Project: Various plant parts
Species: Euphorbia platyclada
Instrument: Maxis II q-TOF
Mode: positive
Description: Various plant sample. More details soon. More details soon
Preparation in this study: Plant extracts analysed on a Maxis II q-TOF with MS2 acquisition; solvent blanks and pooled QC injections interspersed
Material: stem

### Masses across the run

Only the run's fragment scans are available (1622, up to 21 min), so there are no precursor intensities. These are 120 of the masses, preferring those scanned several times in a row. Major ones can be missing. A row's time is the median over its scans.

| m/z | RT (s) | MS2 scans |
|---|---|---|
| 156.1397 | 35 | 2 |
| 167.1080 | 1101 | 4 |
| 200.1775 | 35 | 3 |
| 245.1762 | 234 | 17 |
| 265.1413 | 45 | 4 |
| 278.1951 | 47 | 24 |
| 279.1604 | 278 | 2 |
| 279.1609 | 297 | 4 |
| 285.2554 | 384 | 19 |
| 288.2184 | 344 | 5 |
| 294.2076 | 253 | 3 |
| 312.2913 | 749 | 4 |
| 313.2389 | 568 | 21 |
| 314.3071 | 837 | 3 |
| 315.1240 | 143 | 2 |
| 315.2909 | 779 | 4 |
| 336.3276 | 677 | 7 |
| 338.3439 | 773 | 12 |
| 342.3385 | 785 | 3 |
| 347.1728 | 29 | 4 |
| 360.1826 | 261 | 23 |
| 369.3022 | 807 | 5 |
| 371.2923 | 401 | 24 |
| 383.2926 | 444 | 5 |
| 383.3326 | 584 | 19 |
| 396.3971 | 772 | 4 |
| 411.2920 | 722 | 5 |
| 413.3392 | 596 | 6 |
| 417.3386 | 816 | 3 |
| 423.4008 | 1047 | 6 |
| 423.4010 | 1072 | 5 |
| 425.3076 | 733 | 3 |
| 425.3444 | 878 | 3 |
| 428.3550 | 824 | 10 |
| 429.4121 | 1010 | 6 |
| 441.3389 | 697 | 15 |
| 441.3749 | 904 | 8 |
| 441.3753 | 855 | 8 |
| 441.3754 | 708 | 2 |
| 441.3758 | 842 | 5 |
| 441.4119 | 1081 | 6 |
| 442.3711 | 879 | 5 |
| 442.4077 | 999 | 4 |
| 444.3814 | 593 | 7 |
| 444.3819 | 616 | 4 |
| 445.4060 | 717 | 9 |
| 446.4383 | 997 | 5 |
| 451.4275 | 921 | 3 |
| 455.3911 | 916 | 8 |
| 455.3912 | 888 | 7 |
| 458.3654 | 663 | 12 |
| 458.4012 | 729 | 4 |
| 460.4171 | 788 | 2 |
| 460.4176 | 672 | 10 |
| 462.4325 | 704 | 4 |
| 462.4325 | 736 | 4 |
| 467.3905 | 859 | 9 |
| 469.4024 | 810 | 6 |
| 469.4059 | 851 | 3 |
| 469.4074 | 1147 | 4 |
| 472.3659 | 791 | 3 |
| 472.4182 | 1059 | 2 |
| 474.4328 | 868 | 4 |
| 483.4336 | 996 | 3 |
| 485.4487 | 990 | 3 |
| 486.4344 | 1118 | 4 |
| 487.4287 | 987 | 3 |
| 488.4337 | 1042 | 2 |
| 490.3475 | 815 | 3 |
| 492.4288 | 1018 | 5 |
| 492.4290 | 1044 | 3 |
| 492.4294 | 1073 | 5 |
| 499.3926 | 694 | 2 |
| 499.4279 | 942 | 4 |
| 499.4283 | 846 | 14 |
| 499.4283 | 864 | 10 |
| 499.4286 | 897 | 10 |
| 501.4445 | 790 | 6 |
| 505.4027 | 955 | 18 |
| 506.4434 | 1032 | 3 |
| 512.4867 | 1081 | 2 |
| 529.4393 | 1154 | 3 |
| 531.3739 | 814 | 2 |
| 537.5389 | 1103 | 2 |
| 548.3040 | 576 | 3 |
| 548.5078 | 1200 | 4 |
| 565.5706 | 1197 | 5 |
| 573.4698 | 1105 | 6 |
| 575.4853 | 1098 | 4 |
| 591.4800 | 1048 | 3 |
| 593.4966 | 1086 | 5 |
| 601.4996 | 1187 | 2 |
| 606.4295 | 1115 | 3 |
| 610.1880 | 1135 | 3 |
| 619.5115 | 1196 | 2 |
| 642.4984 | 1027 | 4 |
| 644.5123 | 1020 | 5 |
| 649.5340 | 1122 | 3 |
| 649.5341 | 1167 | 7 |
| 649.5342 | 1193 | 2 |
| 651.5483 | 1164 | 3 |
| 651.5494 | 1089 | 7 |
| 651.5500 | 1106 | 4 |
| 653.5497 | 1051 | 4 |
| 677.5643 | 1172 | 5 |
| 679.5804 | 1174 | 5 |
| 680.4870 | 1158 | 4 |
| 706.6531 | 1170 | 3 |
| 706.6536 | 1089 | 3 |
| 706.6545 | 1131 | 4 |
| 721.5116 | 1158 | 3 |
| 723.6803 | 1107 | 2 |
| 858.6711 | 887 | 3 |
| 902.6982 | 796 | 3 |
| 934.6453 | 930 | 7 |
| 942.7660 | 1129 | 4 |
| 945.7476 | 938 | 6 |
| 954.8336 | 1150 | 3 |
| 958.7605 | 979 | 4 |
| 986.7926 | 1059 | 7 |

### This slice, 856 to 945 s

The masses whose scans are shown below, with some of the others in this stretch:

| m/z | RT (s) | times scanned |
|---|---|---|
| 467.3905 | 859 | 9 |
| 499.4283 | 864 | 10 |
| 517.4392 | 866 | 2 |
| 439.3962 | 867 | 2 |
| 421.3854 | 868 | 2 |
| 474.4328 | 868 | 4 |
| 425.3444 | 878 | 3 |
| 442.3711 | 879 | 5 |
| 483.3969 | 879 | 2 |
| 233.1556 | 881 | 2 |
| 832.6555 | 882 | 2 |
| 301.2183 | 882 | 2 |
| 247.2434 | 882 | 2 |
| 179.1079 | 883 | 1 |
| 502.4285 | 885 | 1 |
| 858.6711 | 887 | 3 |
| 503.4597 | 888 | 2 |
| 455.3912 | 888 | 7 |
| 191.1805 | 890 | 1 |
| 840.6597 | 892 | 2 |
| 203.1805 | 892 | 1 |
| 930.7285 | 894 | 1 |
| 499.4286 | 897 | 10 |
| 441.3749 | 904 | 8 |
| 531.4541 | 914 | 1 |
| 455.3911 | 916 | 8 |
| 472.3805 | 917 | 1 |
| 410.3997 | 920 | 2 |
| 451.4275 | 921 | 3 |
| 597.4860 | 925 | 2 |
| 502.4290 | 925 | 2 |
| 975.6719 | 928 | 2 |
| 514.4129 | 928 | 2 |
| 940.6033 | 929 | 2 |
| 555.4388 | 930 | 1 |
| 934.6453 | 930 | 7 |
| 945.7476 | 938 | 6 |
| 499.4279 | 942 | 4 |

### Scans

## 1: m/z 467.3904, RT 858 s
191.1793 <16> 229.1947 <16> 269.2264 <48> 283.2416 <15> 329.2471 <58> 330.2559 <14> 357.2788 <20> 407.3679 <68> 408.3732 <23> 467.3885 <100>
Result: Ion formula C32H51O2+; adduct and structure open. Confidence 0.94.
Annotated peaks:
467.3885 precursor
407.3679 C30H47+ (loss of C2H4O2)
357.2788 C24H37O2+
329.2471 C22H33O2+
283.2416 C21H31+
269.2264 C20H29+
229.1947 C17H25+

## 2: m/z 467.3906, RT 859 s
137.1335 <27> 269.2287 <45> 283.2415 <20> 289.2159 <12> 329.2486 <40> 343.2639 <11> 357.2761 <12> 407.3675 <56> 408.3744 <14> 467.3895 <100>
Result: Ion formula C32H51O2+; adduct and structure open. Confidence 0.94.
Annotated peaks:
467.3895 precursor
407.3675 C30H47+ (loss of C2H4O2)
357.2761 C24H37O2+
343.2639 C23H35O2+
329.2486 C22H33O2+
289.2159 C19H29O2+
283.2415 C21H31+
269.2287 C20H29+
137.1335 C10H17+

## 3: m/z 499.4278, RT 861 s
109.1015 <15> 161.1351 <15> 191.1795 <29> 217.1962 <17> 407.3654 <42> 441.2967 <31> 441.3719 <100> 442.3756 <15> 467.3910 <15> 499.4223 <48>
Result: Ion formula C32H55N2O2+; adduct and structure open. Another ion of the same compound would help confirm this. Confidence 0.94.
Annotated peaks:
499.4223 precursor
441.3719 C30H49O2+ (loss of C2H6N2)
217.1962 C16H25+
109.1015 C8H13+

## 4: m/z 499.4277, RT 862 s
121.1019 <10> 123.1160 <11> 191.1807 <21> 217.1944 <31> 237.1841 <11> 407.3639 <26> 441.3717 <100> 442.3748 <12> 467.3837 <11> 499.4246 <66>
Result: Ion formula C32H55N2O2+; adduct and structure open. Another ion of the same compound would help confirm this. Confidence 0.91.
Annotated peaks:
499.4246 precursor
441.3717 C30H49O2+ (loss of C2H6N2)
237.1841 C15H25O2+
217.1944 C16H25+

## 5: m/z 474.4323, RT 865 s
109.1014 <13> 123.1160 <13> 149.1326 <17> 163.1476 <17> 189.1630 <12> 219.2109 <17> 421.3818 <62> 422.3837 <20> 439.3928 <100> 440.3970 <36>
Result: Ion C31H56NO2+, likely [M+NH4]+ of C31H52O2; structure open. Confidence 0.99.
Annotated peaks:
439.3928 C31H51O+ (loss of H2O + NH3)
421.3818 C31H49+ (loss of 2 H2O + NH3)
219.2109 C16H27+
189.1630 C14H21+
109.1014 C8H13+

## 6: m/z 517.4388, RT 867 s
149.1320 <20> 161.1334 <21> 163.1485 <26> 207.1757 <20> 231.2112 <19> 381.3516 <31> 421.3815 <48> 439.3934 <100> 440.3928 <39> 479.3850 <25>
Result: Mass differences fit C6H6 to 439.3934. Formula candidates: C32H57N2O3+, score 0.16.

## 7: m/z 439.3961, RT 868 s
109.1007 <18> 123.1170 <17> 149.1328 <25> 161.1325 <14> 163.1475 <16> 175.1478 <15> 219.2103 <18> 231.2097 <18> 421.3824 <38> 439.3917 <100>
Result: Elutes with scan 5, and together they fit one molecule, C31H52O2, as [M+NH4]+ there and [M+H-H2O]+ here. So this ion is probably C31H51O+.
Annotated peaks:
439.3917 precursor
421.3824 C31H49+ (loss of H2O)
231.2097 C17H27+
219.2103 C16H27+
175.1478 C13H19+
161.1325 C12H17+
109.1007 C8H13+

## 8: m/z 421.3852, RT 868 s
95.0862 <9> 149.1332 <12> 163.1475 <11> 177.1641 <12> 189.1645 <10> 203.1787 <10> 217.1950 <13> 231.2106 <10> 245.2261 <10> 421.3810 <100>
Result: Elutes with scan 5, and the two masses fit one molecule, C31H52O2, as [M+NH4]+ there and [M+H-2H2O]+ here. The ion is then C31H49+.
Annotated peaks:
421.3810 precursor
245.2261 C18H29+
231.2106 C17H27+
217.1950 C16H25+
189.1645 C14H21+
177.1641 C13H21+
95.0862 C7H11+

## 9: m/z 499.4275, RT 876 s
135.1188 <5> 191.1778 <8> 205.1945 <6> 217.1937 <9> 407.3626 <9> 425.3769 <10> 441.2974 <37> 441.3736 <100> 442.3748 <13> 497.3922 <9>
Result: Ion formula C32H55N2O2+; adduct and structure open. Another ion of the same compound would help confirm this. Confidence 0.93.
Annotated peaks:
441.3736 C30H49O2+ (loss of C2H6N2)
425.3769 C30H49O+ (loss of C2H6N2O)
217.1937 C16H25+
205.1945 C15H25+

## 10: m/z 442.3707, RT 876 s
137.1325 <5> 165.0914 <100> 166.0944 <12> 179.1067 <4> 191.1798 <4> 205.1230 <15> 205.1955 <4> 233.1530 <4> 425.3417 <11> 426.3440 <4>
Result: [M+NH4]+ of C29H44O2; a weak lead is alpha-Tocotrienol, CC(C)=CCCC(C)=CCCC(C)=CCCC1(C)CCc2c(C)c(O)c(C)c(C)c2O1 or something close to it. Confidence 0.52. Likely class: Prenol lipids.
Annotated peaks:
425.3417 C29H45O2+ (loss of NH3)
233.1530 C15H21O2+
205.1230 C13H17O2+
165.0914 C10H13O2+
137.1325 C10H17+
Possible structures for C29H44O2 [M+NH4]+ (probability):
alpha-Tocotrienol, CC(C)=CCCC(C)=CCCC(C)=CCCC1(C)CCc2c(C)c(O)c(C)c(C)c2O1: 48%
COc1cc2c(c(C)c1C)OC(C)(CCC=C(C)CCC=C(C)CCC=C(C)C)CC2: 3%
something else: 49%

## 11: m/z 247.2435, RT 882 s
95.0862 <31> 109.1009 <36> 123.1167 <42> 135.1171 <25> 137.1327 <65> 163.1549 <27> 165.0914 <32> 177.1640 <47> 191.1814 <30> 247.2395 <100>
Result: Ion formula probably C18H31+. Confidence 0.57.
Annotated peaks:
247.2395 precursor
177.1640 C13H21+ (loss of C5H10)
137.1327 C10H17+
109.1009 C8H13+
95.0862 C7H11+

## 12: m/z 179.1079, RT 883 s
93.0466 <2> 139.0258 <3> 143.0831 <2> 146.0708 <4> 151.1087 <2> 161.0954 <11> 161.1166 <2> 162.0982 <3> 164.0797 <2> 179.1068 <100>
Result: Ion C11H15O2+, likely [M+H]+ of C11H14O2; structure open.

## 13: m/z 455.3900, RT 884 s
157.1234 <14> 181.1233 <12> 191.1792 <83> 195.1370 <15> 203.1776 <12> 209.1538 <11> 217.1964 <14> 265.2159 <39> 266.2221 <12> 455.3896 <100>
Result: Ion formula C31H51O2+; adduct and structure open. Confidence 0.99.
Annotated peaks:
455.3896 precursor
265.2159 C17H29O2+
217.1964 C16H25+
209.1538 C13H21O2+
195.1370 C12H19O2+
181.1233 C11H17O2+
157.1234 C9H17O2+

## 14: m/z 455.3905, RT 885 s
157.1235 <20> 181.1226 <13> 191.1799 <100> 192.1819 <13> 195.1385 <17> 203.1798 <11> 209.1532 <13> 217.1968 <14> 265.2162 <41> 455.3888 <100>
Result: Ion formula C31H51O2+; adduct and structure open. Confidence 0.99.
Annotated peaks:
455.3888 precursor
265.2162 C17H29O2+
217.1968 C16H25+
209.1532 C13H21O2+
195.1385 C12H19O2+
181.1226 C11H17O2+
157.1235 C9H17O2+

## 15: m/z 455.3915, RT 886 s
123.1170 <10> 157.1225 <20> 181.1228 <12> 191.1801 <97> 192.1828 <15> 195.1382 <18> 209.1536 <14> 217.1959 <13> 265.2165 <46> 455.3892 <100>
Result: Ion formula C31H51O2+; adduct and structure open. Confidence 0.99.
Annotated peaks:
455.3892 precursor
265.2165 C17H29O2+
217.1959 C16H25+
209.1536 C13H21O2+
195.1382 C12H19O2+
181.1228 C11H17O2+
157.1225 C9H17O2+

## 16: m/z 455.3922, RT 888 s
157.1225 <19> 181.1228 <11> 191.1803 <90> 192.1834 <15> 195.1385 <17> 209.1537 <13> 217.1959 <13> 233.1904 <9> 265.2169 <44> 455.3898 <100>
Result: Ion formula C31H51O2+; adduct and structure open. Confidence 0.99.
Annotated peaks:
455.3898 precursor
265.2169 C17H29O2+
233.1904 C16H25O+
217.1959 C16H25+
209.1537 C13H21O2+
195.1385 C12H19O2+
181.1228 C11H17O2+
157.1225 C9H17O2+

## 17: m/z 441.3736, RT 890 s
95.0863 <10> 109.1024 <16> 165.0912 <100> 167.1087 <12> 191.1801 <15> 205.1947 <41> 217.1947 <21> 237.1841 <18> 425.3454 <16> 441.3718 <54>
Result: Ion formula C30H49O2+; adduct and structure open. Confidence 0.97.
Annotated peaks:
441.3718 precursor
425.3454 C29H45O2+ (loss of CH4)
237.1841 C15H25O2+
217.1947 C16H25+
205.1947 C15H25+
165.0912 C10H13O2+
109.1024 C8H13+
95.0863 C7H11+

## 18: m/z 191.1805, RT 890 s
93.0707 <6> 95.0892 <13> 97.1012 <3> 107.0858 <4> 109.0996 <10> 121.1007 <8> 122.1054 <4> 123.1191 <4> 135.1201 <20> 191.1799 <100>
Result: Ion formula probably C14H23+. This scan alone may not settle the call.

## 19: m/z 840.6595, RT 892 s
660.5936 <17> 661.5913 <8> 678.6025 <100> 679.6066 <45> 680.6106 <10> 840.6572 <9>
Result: Probably HexCer 42:3;O4, C48H89NO10, as [M+H]+. This scan alone may not settle the call. Confidence 0.71.
Annotated peaks:
840.6572 precursor
678.6025 C42H80NO5+
660.5936 C42H78NO4+

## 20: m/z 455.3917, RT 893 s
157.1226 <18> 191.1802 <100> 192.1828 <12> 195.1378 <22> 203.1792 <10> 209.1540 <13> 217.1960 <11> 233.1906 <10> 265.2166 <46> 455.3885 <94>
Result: Ion formula C31H51O2+; adduct and structure open. Confidence 0.99.
Annotated peaks:
455.3885 precursor
265.2166 C17H29O2+
233.1906 C16H25O+
217.1960 C16H25+
209.1540 C13H21O2+
195.1378 C12H19O2+
157.1226 C9H17O2+

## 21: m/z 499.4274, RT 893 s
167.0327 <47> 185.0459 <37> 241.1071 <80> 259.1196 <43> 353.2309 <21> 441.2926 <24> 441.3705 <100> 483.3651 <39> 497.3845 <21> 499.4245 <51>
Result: Ion formula probably C32H55N2O2+. Another ion of the same compound would help confirm this. Some main peaks are unassigned, so the spectrum may be mixed.

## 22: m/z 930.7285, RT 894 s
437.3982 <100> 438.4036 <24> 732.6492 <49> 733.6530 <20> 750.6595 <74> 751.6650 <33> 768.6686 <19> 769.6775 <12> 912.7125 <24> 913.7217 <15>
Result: Mass differences fit H2O to 912.7125, C6H10O5 to 768.6686, C6H12O6 to 750.6595.

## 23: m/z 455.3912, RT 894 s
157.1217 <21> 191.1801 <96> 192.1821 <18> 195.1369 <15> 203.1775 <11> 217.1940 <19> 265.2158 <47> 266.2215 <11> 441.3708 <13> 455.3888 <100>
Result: Ion formula C31H51O2+; adduct and structure open. Confidence 0.99.
Annotated peaks:
455.3888 precursor
441.3708 C30H49O2+ (loss of CH2)
265.2158 C17H29O2+
217.1940 C16H25+
195.1369 C12H19O2+
157.1217 C9H17O2+

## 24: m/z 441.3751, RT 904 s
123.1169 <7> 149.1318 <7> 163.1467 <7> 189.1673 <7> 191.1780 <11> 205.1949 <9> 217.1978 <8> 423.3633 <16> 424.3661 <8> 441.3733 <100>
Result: Ion formula C30H49O2+; adduct and structure open. Confidence 0.99.
Annotated peaks:
441.3733 precursor
423.3633 C30H47O+ (loss of H2O)
205.1949 C15H25+

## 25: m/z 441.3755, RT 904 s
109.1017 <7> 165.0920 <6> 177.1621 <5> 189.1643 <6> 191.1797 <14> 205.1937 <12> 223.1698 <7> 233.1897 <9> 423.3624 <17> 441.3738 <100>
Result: Ion formula C30H49O2+; adduct and structure open. Confidence 0.98.
Annotated peaks:
441.3738 precursor
423.3624 C30H47O+ (loss of H2O)
233.1897 C16H25O+
223.1698 C14H23O2+
205.1937 C15H25+
189.1643 C14H21+
177.1621 C13H21+
165.0920 C10H13O2+
109.1017 C8H13+

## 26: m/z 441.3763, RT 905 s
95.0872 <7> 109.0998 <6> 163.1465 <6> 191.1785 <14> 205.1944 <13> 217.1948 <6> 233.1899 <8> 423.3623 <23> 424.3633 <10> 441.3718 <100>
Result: Ion formula C30H49O2+; adduct and structure open. Confidence 0.98.
Annotated peaks:
441.3718 precursor
423.3623 C30H47O+ (loss of H2O)
233.1899 C16H25O+
217.1948 C16H25+
205.1944 C15H25+
109.0998 C8H13+
95.0872 C7H11+

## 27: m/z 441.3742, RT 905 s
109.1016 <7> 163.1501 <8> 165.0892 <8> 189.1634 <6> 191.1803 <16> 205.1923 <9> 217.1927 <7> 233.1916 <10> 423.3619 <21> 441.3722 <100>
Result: Ion formula C30H49O2+; adduct and structure open. Confidence 0.99.
Annotated peaks:
441.3722 precursor
423.3619 C30H47O+ (loss of H2O)
233.1916 C16H25O+
217.1927 C16H25+
189.1634 C14H21+
165.0892 C10H13O2+
109.1016 C8H13+
Possible structures for C30H48O2 [M+H]+ (probability):
Olean-12-en-28-oic acid, CC1(C)CCC2(C(=O)O)CCC3(C)C(=CCC4C5(C)CCCC(C)(C)C5CCC43C)C2C1: 7%
Soyaspongenol C, CC1(C)C=CC2(C)CCC3(C)C(=CCC4C5(C)CCC(O)C(C)(CO)C5CCC43C)C2C1: 4%
ursolic aldehyde, CC1CCC2(C=O)CCC3(C)C(=CCC4C5(C)CCC(O)C(C)(C)C5CCC43C)C2C1C: 4%
something else: 85%

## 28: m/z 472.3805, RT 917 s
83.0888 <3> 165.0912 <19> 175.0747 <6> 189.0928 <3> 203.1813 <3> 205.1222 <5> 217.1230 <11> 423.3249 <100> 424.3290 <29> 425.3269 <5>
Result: [M+NH4]+ of C30H46O3; a weak lead is COCc1c(O)c(C)c(C)c2c1CCC(C)(CCC=C(C)CCC=C(C)CCC=C(C)C)O2 or something close to it. Confidence 0.51.
Annotated peaks:
423.3249 C29H43O2+
217.1230 C14H17O2+
205.1222 C13H17O2+
175.0747 C11H11O2+
165.0912 C10H13O2+
Possible structures for C30H46O3 [M+NH4]+ (probability):
COCc1c(O)c(C)c(C)c2c1CCC(C)(CCC=C(C)CCC=C(C)CCC=C(C)C)O2: 15%
something else: 85%

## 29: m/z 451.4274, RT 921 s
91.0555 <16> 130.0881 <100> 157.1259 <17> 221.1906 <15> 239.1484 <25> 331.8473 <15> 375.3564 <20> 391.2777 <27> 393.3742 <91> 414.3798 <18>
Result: Low-mass fragments fit 130.0881 C6H12NO2+. Formula candidates: C28H55N2O2+, score 0.18.

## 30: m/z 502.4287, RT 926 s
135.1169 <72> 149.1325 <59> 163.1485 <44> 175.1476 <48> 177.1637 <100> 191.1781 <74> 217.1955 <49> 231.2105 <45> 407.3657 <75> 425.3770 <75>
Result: Ion C32H56NO3+, likely [M+NH4]+ of C32H52O3; structure open. This scan alone may not settle the call. Confidence 0.88.
Annotated peaks:
425.3770 C30H49O+ (loss of C2H7NO2)
407.3657 C30H47+
231.2105 C17H27+
217.1955 C16H25+
177.1637 C13H21+
175.1476 C13H19+

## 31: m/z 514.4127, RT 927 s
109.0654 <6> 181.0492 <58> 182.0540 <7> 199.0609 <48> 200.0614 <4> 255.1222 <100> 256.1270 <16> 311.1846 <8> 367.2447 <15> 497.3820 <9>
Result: Ion formula probably C29H56NO6+. This scan alone may not settle the call. Confidence 0.72.
Annotated peaks:
497.3820 C29H53O6+ (loss of NH3)
255.1222 C13H19O5+
199.0609 C9H11O5+
181.0492 C9H9O4+
109.0654 C7H9O+

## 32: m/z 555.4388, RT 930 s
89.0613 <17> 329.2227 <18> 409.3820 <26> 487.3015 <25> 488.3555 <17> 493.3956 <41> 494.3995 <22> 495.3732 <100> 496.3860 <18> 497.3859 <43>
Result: Mass differences fit C6H10O4 to 409.3820. Low-mass fragments fit 89.0613 C4H9O2+.

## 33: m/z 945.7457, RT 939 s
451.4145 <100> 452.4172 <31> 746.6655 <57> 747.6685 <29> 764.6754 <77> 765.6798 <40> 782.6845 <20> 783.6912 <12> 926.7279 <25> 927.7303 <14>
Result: Mass differences fit H2O to 927.7303, C6H10O5 to 783.6912, C6H12O6 to 765.6798.

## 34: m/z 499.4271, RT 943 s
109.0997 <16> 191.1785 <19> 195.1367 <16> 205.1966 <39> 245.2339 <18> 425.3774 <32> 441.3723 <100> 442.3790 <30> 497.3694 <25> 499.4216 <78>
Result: Ion formula probably C32H55N2O2+. Another ion of the same compound would help confirm this. Confidence 0.65.
Annotated peaks:
499.4216 precursor
441.3723 C30H49O2+ (loss of C2H6N2)
425.3774 C30H49O+ (loss of C2H6N2O)
205.1966 C15H25+
195.1367 C12H19O2+
109.0997 C8H13+

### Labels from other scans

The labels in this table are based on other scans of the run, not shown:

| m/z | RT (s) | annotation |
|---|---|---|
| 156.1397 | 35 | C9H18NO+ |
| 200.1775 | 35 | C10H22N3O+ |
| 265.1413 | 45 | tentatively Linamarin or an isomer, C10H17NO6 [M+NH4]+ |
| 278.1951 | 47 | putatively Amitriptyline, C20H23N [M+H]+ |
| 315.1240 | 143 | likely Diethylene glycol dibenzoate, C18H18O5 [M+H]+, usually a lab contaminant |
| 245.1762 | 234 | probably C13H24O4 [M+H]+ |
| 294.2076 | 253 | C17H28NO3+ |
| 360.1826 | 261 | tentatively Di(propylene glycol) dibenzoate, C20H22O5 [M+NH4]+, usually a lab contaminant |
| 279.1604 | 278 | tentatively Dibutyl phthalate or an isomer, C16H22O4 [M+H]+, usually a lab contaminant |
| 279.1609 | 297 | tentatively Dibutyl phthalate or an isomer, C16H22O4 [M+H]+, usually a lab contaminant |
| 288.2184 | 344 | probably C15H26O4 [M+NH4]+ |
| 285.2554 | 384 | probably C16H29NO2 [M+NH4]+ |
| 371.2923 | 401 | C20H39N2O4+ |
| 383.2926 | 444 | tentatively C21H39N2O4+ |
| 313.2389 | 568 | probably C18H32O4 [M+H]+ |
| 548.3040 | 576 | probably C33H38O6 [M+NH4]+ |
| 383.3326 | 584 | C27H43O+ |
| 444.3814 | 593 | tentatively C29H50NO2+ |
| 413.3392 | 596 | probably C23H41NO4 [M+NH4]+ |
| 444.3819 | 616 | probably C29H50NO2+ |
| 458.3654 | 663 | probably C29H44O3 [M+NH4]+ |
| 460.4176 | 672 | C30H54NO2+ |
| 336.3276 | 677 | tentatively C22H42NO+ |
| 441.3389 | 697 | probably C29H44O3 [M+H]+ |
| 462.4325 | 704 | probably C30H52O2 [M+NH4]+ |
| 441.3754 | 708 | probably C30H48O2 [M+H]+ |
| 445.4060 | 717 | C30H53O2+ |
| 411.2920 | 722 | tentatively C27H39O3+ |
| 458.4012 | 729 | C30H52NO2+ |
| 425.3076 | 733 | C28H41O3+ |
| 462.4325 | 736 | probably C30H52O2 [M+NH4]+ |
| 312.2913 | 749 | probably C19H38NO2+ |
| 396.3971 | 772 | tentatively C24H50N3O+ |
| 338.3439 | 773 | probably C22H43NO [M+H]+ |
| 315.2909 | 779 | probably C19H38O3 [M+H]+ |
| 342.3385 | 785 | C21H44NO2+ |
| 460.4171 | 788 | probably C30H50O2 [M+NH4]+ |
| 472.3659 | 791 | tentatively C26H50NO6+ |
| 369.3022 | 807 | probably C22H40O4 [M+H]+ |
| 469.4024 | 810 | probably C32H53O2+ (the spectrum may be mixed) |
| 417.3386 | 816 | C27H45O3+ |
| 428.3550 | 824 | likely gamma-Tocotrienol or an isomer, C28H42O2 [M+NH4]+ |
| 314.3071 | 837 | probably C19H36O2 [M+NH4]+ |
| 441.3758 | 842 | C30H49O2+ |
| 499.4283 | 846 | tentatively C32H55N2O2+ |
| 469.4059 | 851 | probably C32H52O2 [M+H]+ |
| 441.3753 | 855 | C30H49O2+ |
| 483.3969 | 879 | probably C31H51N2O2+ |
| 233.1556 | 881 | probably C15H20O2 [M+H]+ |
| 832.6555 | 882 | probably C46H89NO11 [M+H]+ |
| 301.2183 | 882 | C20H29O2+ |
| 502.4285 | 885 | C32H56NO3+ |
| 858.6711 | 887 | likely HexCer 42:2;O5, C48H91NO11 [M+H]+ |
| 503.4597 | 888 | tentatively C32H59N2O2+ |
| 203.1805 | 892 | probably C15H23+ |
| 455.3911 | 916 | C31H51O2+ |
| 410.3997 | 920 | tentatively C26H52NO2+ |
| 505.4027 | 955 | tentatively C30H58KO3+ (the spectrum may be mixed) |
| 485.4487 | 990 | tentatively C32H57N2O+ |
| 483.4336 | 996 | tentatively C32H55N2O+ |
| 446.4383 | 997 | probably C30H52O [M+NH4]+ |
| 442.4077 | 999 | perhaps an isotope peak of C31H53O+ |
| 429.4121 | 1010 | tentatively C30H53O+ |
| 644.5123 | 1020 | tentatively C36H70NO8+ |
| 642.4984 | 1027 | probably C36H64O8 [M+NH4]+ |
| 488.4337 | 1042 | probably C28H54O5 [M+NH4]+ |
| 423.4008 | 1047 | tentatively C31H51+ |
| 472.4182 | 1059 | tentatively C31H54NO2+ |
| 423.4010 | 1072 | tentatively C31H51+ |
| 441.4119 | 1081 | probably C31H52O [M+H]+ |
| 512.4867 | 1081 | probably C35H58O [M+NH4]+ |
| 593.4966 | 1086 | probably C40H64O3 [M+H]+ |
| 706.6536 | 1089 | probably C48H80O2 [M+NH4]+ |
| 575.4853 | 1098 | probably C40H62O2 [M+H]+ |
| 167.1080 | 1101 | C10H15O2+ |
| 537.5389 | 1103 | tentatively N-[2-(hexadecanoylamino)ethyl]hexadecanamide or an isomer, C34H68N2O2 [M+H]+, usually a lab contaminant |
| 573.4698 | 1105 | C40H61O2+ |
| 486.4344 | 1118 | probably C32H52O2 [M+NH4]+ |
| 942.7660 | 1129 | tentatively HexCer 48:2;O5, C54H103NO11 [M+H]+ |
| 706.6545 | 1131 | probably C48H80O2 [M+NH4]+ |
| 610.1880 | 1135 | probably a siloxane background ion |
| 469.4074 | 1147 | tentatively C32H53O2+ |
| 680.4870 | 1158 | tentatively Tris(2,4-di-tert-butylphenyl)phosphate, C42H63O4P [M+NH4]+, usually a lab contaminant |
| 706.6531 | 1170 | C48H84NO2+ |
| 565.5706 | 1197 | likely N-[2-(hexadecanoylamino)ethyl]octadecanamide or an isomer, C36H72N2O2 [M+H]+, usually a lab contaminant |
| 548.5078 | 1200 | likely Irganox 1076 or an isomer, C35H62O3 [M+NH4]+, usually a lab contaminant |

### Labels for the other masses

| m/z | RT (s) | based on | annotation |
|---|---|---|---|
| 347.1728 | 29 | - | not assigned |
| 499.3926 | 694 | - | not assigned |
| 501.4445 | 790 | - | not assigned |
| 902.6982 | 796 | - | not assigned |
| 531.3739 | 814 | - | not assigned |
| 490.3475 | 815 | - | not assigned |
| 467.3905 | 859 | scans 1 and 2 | C32H51O2+ |
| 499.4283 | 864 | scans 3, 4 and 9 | probably C32H55N2O2+ |
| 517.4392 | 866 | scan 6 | not assigned |
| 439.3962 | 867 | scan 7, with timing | probably [M+H-H2O]+ of the molecule that gives 474.4328 (C31H52O2) |
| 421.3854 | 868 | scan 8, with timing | probably [M+H-2H2O]+ of the molecule that gives 474.4328 (C31H52O2) |
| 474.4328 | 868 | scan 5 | probably C31H52O2 [M+NH4]+ |
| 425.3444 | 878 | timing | probably [M+H]+ of the molecule that gives 442.3711 (tentatively alpha-Tocotrienol or an isomer) |
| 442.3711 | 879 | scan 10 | tentatively alpha-Tocotrienol or an isomer, C29H44O2 [M+NH4]+ |
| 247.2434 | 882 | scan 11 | tentatively C18H31+ |
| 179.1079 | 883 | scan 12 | probably C11H14O2 [M+H]+ |
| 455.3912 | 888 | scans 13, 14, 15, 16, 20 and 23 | C31H51O2+ |
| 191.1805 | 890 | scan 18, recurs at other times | tentatively C14H23+ (perhaps background, or a peak's tail) |
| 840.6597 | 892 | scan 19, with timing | likely HexCer 42:3;O4, C48H89NO10 [M+H]+, though it may just be [M+H-H2O]+ of the molecule that gives 858.6711 (likely HexCer 42:2;O5) |
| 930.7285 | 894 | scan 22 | not assigned |
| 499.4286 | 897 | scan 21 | tentatively C32H55N2O2+ (the spectrum may be mixed) |
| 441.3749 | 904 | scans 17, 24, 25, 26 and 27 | C30H49O2+ |
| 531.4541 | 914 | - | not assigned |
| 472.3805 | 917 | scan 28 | tentatively COCc1c(O)c(C)c(C)c2c1CCC(C)(CCC=C(C)CCC=C(C)CCC=C(C)C)O2 or an isomer, C30H46O3 [M+NH4]+ |
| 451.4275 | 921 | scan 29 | not assigned |
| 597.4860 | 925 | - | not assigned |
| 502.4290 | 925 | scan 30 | probably C32H52O3 [M+NH4]+ |
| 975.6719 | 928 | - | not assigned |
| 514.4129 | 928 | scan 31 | tentatively C29H56NO6+ |
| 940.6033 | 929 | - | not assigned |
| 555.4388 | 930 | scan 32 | not assigned |
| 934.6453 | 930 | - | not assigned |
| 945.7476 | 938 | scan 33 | not assigned |
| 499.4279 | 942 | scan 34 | tentatively C32H55N2O2+ |
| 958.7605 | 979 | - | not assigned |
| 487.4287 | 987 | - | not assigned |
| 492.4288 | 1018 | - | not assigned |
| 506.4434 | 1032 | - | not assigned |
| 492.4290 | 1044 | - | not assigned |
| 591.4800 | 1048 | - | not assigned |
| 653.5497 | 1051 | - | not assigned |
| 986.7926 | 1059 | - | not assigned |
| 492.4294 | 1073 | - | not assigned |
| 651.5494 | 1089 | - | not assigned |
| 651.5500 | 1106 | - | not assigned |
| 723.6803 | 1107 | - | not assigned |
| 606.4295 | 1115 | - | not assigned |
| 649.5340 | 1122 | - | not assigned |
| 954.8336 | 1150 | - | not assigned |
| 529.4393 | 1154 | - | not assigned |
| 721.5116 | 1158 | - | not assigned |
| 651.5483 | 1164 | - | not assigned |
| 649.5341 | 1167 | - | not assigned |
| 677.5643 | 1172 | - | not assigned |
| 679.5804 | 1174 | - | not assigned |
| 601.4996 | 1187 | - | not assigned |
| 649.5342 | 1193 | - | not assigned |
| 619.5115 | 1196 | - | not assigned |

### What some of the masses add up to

- At 868 s, 3 masses probably come from one molecule, C31H52O2: 474.4328 [M+NH4]+, 439.3962 [M+H-H2O]+ and 421.3854 [M+H-2H2O]+.
- At 879 s, 2 masses probably come from one molecule, tentatively alpha-Tocotrienol or an isomer (C29H44O2): 442.3711 [M+NH4]+ and 425.3444 [M+H]+.